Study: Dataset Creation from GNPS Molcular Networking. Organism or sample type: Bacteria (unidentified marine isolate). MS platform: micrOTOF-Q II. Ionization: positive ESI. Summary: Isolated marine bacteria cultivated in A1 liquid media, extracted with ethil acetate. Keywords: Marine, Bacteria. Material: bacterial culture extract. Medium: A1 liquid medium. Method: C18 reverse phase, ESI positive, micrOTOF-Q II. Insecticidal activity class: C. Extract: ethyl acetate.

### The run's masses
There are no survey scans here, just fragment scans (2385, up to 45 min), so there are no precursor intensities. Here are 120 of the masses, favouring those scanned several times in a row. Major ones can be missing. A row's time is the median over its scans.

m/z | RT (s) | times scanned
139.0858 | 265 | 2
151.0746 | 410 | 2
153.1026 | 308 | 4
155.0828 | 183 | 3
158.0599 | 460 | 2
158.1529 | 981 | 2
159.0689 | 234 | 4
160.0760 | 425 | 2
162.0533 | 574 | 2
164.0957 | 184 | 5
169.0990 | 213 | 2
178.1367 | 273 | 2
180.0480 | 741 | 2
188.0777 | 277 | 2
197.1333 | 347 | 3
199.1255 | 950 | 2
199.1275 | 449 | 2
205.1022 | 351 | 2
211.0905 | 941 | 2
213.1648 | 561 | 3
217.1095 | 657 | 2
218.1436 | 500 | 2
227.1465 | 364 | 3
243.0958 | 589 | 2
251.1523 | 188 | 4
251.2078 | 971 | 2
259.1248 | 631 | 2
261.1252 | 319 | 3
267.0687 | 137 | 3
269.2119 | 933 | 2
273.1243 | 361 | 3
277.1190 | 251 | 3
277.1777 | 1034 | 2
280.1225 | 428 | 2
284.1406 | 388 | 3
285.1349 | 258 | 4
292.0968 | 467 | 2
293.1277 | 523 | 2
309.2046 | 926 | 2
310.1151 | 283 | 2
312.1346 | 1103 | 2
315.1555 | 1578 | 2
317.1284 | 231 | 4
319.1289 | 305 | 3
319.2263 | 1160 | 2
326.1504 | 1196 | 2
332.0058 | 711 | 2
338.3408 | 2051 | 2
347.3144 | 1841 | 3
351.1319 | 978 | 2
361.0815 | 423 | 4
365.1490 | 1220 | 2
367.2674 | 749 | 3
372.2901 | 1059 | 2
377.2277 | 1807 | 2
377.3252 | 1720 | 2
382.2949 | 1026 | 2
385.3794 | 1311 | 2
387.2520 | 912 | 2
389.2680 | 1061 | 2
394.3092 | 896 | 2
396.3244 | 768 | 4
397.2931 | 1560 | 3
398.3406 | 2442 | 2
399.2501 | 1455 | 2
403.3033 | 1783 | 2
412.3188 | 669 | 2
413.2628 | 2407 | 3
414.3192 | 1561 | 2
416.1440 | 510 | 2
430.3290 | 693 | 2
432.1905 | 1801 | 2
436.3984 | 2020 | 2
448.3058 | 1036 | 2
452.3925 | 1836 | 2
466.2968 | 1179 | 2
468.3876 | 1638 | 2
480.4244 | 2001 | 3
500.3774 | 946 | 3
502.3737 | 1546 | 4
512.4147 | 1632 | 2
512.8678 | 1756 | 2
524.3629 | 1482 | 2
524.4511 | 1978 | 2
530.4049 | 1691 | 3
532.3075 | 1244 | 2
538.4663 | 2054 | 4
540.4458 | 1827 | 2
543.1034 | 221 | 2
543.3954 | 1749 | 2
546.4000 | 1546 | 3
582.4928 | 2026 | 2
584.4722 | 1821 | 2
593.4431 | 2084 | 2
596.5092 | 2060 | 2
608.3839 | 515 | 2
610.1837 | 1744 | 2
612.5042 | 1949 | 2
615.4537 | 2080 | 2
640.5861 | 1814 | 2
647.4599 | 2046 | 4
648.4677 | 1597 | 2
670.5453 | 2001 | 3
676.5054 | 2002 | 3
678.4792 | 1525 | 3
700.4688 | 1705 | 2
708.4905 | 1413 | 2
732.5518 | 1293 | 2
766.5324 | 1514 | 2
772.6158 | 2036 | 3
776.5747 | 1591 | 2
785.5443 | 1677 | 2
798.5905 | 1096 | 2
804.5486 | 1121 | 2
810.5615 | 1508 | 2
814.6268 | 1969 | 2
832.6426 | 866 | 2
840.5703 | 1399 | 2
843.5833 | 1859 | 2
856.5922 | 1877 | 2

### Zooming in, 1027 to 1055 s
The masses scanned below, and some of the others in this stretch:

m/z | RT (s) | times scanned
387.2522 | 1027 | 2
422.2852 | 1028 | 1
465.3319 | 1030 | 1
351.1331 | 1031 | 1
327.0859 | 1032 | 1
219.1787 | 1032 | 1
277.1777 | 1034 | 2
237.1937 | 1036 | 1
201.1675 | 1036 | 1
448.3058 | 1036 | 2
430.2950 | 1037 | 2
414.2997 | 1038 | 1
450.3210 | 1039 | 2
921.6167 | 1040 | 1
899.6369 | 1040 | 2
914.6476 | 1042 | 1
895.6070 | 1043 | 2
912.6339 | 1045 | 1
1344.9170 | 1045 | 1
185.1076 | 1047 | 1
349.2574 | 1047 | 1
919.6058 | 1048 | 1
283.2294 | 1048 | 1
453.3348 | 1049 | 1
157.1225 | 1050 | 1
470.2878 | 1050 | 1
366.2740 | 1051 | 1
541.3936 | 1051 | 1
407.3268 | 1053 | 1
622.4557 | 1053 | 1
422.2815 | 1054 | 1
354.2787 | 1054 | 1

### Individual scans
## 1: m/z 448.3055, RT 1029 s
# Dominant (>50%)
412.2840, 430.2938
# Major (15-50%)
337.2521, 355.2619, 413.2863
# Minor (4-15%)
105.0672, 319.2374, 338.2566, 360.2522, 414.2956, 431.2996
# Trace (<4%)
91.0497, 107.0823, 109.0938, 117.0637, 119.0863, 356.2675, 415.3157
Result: Likely formula C26H41NO5 ([M+H]+, ion C26H42NO5+). Estimated probability 0.80. Class: Steroids and steroid derivatives.
Possible structures for C26H41NO5 [M+H]+ (probability): CC(CCC(=O)NCC(=O)O)C1CCC2C3CCC4CC(=O)CCC4(C)C3CC(O)C12C (in silico): 0.08 | CC(CCC(=O)NCC(=O)O)C1CCC2C3C(O)CC4CC(=O)CCC4(C)C3CCC12C (in silico): 0.04 | something else: 0.88
Assigned peaks: 337.2521 C24H33O+ | 355.2619 C24H35O2+ | 360.2522 C22H34NO3+ | 412.2840 C26H38NO3+ | 430.2938 C26H40NO4+

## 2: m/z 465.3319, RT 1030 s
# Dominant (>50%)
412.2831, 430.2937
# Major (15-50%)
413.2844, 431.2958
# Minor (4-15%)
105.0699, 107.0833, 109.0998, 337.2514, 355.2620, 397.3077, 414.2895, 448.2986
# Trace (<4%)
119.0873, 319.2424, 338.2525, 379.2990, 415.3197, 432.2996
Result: Likely formula C26H41NO5 ([M+NH4]+, ion C26H45N2O5+). Estimated probability 0.97. Class: Steroids and steroid derivatives.
Assigned peaks: 105.0699 C8H9+ | 109.0998 C8H13+ | 337.2514 C24H33O+ | 355.2620 C24H35O2+ | 412.2831 C26H38NO3+ | 430.2937 C26H40NO4+

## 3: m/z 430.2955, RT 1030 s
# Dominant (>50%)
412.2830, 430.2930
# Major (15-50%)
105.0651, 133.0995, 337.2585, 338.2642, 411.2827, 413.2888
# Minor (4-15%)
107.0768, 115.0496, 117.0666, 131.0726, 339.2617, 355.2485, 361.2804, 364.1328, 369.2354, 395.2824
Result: Elutes with scan 1, and the two masses fit one molecule, C26H41NO5, as [M+H]+ there and [M+H-H2O]+ here. So this ion is probably C26H40NO4+.
Assigned peaks: 131.0726 C9H9N+• | 133.0995 C10H13+ | 337.2585 C20H35NO3+• | 355.2485 C23H33NO2+• | 395.2824 C26H37NO2+• | 412.2830 C26H38NO3+ | 430.2930 C26H40NO4+ (precursor)

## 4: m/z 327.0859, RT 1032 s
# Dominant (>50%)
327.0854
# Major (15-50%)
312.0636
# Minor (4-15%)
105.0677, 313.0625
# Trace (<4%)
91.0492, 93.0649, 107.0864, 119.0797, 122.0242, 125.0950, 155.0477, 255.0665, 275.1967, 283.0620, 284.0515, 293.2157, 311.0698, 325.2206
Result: Ion formula probably C18H15O6+. Estimated probability 0.69.
Assigned peaks: 155.0477 C11H7O+ | 312.0636 C17H12O6+• | 327.0854 C18H15O6+ (precursor)

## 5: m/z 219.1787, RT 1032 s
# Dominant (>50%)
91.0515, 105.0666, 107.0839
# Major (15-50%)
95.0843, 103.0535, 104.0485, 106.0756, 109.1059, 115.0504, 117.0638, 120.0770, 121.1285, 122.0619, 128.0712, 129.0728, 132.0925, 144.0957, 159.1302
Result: No confident match or formula.

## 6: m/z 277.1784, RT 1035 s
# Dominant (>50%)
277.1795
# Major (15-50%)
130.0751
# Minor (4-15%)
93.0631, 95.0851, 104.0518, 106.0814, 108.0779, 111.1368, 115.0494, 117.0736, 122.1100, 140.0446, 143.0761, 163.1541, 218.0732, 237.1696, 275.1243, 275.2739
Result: Small ions: 163.1541 C6H19N4O+, 95.0851 C7H11+.

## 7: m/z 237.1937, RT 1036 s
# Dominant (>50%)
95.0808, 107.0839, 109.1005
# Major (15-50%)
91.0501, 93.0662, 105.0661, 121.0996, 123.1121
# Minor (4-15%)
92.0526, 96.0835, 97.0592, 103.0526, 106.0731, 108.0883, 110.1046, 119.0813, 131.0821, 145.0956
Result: Small ions: 109.1005 C8H13+.

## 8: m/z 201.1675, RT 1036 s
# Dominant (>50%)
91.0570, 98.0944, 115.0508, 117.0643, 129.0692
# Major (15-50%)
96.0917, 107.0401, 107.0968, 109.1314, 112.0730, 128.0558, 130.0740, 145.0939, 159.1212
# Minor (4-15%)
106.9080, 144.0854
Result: Not annotated.

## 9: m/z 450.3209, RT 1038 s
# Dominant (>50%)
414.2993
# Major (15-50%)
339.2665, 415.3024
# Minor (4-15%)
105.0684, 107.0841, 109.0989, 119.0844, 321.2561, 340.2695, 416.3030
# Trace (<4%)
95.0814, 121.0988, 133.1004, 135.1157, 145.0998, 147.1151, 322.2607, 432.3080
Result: Composition C26H44NO5+; not identified further. Estimated probability 1.00. Class: Steroids and steroid derivatives. May be an in-source fragment.
Assigned peaks: 105.0684 C8H9+ | 107.0841 C8H11+ | 119.0844 C9H11+ | 321.2561 C24H33+ | 339.2665 C24H35O+ | 414.2993 C26H40NO3+

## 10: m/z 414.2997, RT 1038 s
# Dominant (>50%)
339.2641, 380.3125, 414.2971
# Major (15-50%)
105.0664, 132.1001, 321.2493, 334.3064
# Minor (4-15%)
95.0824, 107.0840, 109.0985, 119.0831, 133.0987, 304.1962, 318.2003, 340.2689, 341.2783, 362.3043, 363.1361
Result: Ion formula probably C26H40NO3+. May be an in-source fragment.

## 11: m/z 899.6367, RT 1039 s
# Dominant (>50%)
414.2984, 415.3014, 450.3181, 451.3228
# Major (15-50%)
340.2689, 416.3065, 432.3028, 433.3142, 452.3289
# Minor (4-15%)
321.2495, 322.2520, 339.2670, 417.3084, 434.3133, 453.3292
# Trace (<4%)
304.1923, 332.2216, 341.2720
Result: Composition C52H87N2O10+; not identified further. Estimated probability 1.00. Class: Steroids and steroid derivatives.
Assigned peaks: 322.2520 C23H32N+ | 339.2670 C24H35O+ | 414.2984 C26H40NO3+ | 415.3014 C23H43O6+ | 433.3142 C23H45O7+ | 450.3181 C26H44NO5+ | 451.3228 C23H47O8+ | 453.3292 C25H45N2O5+

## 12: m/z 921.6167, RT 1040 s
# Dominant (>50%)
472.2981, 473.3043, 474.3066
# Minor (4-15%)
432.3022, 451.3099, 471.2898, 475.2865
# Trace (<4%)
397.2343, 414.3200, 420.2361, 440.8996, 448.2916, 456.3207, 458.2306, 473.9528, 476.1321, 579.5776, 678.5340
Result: Ion formula probably C52H86N2NaO10+. Estimated probability 0.89.
Possible structures for C26H43NO5 [2M+Na]+ (probability): Glycoursodeoxycholic acid, CC(CCC(=O)NCC(=O)O)C1CCC2C3C(O)CC4CC(O)CCC4(C)C3CCC12C: 0.25 | glycodeoxycholic acid, CC(CCC(=O)NCC(=O)O)C1CCC2C3CCC4CC(O)CCC4(C)C3CC(O)C12C: 0.06 | something else: 0.69

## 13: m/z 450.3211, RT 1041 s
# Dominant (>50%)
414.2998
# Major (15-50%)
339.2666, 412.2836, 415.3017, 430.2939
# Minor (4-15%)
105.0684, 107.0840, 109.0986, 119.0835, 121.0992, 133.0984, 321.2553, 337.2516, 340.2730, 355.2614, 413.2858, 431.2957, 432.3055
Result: Composition C26H44NO5+; not identified further. Estimated probability 1.00. Class: Steroids and steroid derivatives. May be an in-source fragment.
Assigned peaks: 105.0684 C8H9+ | 107.0840 C8H11+ | 321.2553 C24H33+ | 337.2516 C24H33O+ | 339.2666 C24H35O+ | 355.2614 C24H35O2+ | 414.2998 C26H40NO3+ | 432.3055 C26H42NO4+

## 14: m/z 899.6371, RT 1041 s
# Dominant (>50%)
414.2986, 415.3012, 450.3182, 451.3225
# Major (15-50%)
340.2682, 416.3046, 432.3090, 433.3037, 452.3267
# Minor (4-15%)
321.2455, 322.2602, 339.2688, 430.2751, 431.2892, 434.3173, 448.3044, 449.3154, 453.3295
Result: Composition C52H87N2O10+; not identified further. Estimated probability 1.00. Class: Steroids and steroid derivatives.
Assigned peaks: 339.2688 C24H35O+ | 414.2986 C26H40NO3+ | 415.3012 C23H43O6+ | 416.3046 C30H40O+• | 432.3090 C26H42NO4+ | 433.3037 C25H41N2O4+ | 448.3044 C26H42NO5+ | 450.3182 C26H44NO5+ | 451.3225 C23H47O8+

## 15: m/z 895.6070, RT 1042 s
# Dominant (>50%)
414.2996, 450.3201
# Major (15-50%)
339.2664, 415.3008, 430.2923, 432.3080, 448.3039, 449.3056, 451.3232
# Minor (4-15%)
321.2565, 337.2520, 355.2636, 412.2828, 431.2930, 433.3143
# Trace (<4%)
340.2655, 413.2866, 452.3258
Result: Ion formula probably C52H83N2O10+. Estimated probability 0.64. Class: Steroids and steroid derivatives.
Assigned peaks: 321.2565 C24H33+ | 337.2520 C24H33O+ | 339.2664 C24H35O+ | 355.2636 C24H35O2+ | 412.2828 C26H38NO3+ | 414.2996 C26H40NO3+ | 430.2923 C26H40NO4+ | 432.3080 C26H42NO4+ | 448.3039 C26H42NO5+ | 450.3201 C26H44NO5+

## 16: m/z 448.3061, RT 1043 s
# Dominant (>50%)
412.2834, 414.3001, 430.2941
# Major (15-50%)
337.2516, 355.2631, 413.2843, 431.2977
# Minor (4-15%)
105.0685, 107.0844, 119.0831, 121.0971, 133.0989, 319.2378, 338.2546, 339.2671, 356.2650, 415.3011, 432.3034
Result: Likely formula C26H41NO5 ([M+H]+, ion C26H42NO5+). Estimated probability 0.78. Class: Steroids and steroid derivatives.
Possible structures for C26H41NO5 [M+H]+ (probability): CC(CCC(=O)NCC(=O)O)C1CCC2C3CCC4CC(=O)CCC4(C)C3CC(O)C12C (in silico): 0.08 | CC(CCC(=O)NCC(=O)O)C1CCC2C3C(O)CC4CC(=O)CCC4(C)C3CCC12C (in silico): 0.04 | something else: 0.88
Assigned peaks: 105.0685 C8H9+ | 107.0844 C8H11+ | 337.2516 C24H33O+ | 339.2671 C24H35O+ | 355.2631 C24H35O2+ | 412.2834 C26H38NO3+ | 430.2941 C26H40NO4+

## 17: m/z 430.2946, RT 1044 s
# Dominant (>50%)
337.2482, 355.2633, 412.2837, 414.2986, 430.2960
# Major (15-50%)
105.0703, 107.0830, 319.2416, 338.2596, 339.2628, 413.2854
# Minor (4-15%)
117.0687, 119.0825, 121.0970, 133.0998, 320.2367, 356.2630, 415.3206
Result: This mass peaks at the same time as that of scan 1, and the two masses fit one molecule, C26H41NO5, as [M+H]+ there and [M+H-H2O]+ here. The ion is then C26H40NO4+.

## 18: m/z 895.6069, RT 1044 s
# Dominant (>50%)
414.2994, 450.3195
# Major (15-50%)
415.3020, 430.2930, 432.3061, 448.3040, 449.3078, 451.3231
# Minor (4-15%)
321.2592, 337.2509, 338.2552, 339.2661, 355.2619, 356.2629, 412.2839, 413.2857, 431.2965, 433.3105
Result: Ion formula probably C52H83N2O10+. Estimated probability 0.64. Class: Steroids and steroid derivatives.
Assigned peaks: 337.2509 C24H33O+ | 339.2661 C24H35O+ | 355.2619 C24H35O2+ | 412.2839 C26H38NO3+ | 414.2994 C26H40NO3+ | 430.2930 C26H40NO4+ | 431.2965 C23H43O7+ | 448.3040 C26H42NO5+ | 449.3078 C23H45O8+ | 450.3195 C26H44NO5+

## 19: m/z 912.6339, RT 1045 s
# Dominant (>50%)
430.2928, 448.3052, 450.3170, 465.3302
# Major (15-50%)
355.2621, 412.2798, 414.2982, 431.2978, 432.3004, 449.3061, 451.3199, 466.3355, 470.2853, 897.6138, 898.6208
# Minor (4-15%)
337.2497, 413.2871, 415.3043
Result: Likely formula C26H41NO5 ([2M+NH4]+, ion C52H86N3O10+). Estimated probability 0.71. Class: Steroids and steroid derivatives. Another ion of the same compound would help confirm this.
Assigned peaks: 337.2497 C24H33O+ | 355.2621 C24H35O2+ | 413.2871 C23H41O6+ | 414.2982 C26H40NO3+ | 430.2928 C26H40NO4+ | 448.3052 C26H42NO5+ | 465.3302 C26H45N2O5+ | 466.3355 C23H48NO8+

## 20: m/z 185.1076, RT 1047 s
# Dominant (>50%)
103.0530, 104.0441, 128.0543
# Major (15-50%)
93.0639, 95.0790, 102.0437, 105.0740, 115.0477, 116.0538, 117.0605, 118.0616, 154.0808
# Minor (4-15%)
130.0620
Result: Likely formula C12H12N2 ([M+H]+, ion C12H13N2+). Some main peaks are unassigned, so the spectrum may be mixed.

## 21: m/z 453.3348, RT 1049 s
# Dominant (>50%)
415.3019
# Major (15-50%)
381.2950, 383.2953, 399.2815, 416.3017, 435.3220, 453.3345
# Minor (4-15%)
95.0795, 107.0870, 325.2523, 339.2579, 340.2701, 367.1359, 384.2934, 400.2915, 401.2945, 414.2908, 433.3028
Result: Losses from the precursor: H2O to 435.3220.

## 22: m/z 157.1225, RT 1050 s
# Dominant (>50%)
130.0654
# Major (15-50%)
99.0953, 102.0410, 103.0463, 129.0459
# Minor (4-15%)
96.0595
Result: Likely formula C9H16O2 ([M+H]+, ion C9H17O2+). Some main peaks are unassigned, so the spectrum may be mixed.

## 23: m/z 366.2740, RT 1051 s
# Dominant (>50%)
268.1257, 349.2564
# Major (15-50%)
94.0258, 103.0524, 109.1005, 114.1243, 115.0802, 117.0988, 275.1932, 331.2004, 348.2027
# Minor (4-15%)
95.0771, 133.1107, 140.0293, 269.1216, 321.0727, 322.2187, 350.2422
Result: Small ions: 109.1005 C8H13+.

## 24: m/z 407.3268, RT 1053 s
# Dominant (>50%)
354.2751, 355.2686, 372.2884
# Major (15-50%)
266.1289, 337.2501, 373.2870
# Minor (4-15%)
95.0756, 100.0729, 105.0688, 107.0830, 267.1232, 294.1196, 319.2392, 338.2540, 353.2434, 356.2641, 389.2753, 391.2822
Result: Likely formula C24H39NO3 ([M+NH4]+, ion C24H43N2O3+). Estimated probability 0.73. Class: Steroids and steroid derivatives.
Assigned peaks: 105.0688 C8H9+ | 354.2751 C24H36NO+ | 372.2884 C24H38NO2+

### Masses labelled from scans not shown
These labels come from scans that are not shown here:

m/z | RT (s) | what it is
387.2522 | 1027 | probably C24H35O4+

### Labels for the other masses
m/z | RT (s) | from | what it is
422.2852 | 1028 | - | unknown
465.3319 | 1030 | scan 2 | probably C26H41NO5 [M+NH4]+
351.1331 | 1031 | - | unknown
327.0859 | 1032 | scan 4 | tentatively C18H15O6+
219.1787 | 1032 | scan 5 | unknown
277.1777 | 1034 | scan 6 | unknown
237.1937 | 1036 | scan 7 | unknown
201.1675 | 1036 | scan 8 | unknown
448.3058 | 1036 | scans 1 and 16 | probably C26H41NO5 [M+H]+
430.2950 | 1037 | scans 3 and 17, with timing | probably [M+H-H2O]+ of the molecule that gives 448.3058 (C26H41NO5)
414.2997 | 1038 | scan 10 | tentatively C26H40NO3+
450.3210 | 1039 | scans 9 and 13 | C26H44NO5+
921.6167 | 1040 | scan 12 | tentatively C52H86N2NaO10+
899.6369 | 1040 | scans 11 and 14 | C52H87N2O10+
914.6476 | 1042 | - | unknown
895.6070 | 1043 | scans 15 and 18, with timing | probably [2M+H]+ of the molecule that gives 912.6339 (C26H41NO5)
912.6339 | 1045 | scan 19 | probably C26H41NO5 [2M+NH4]+
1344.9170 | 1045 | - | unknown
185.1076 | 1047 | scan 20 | probably C12H12N2 [M+H]+ (the spectrum may be mixed)
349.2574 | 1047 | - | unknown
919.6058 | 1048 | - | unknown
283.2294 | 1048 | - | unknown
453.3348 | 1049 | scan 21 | unknown
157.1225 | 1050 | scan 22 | probably C9H16O2 [M+H]+ (the spectrum may be mixed)
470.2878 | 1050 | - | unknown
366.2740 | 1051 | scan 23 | unknown
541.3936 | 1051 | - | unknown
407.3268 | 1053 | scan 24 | probably C24H39NO3 [M+NH4]+
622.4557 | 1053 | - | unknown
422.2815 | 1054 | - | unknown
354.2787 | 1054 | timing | probably [M+H-2H2O]+ of the molecule that gives 407.3268 (C24H39NO3)

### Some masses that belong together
- At 1036 s, 2 masses probably come from one molecule, C26H41NO5: 448.3058 [M+H]+ and 430.2950 [M+H-H2O]+.
- At 1045 s, 2 masses probably come from one molecule, C26H41NO5: 912.6339 [2M+NH4]+ and 895.6070 [2M+H]+.
- At 1053 s, 2 masses probably come from one molecule, C24H39NO3: 407.3268 [M+NH4]+ and 354.2787 [M+H-2H2O]+.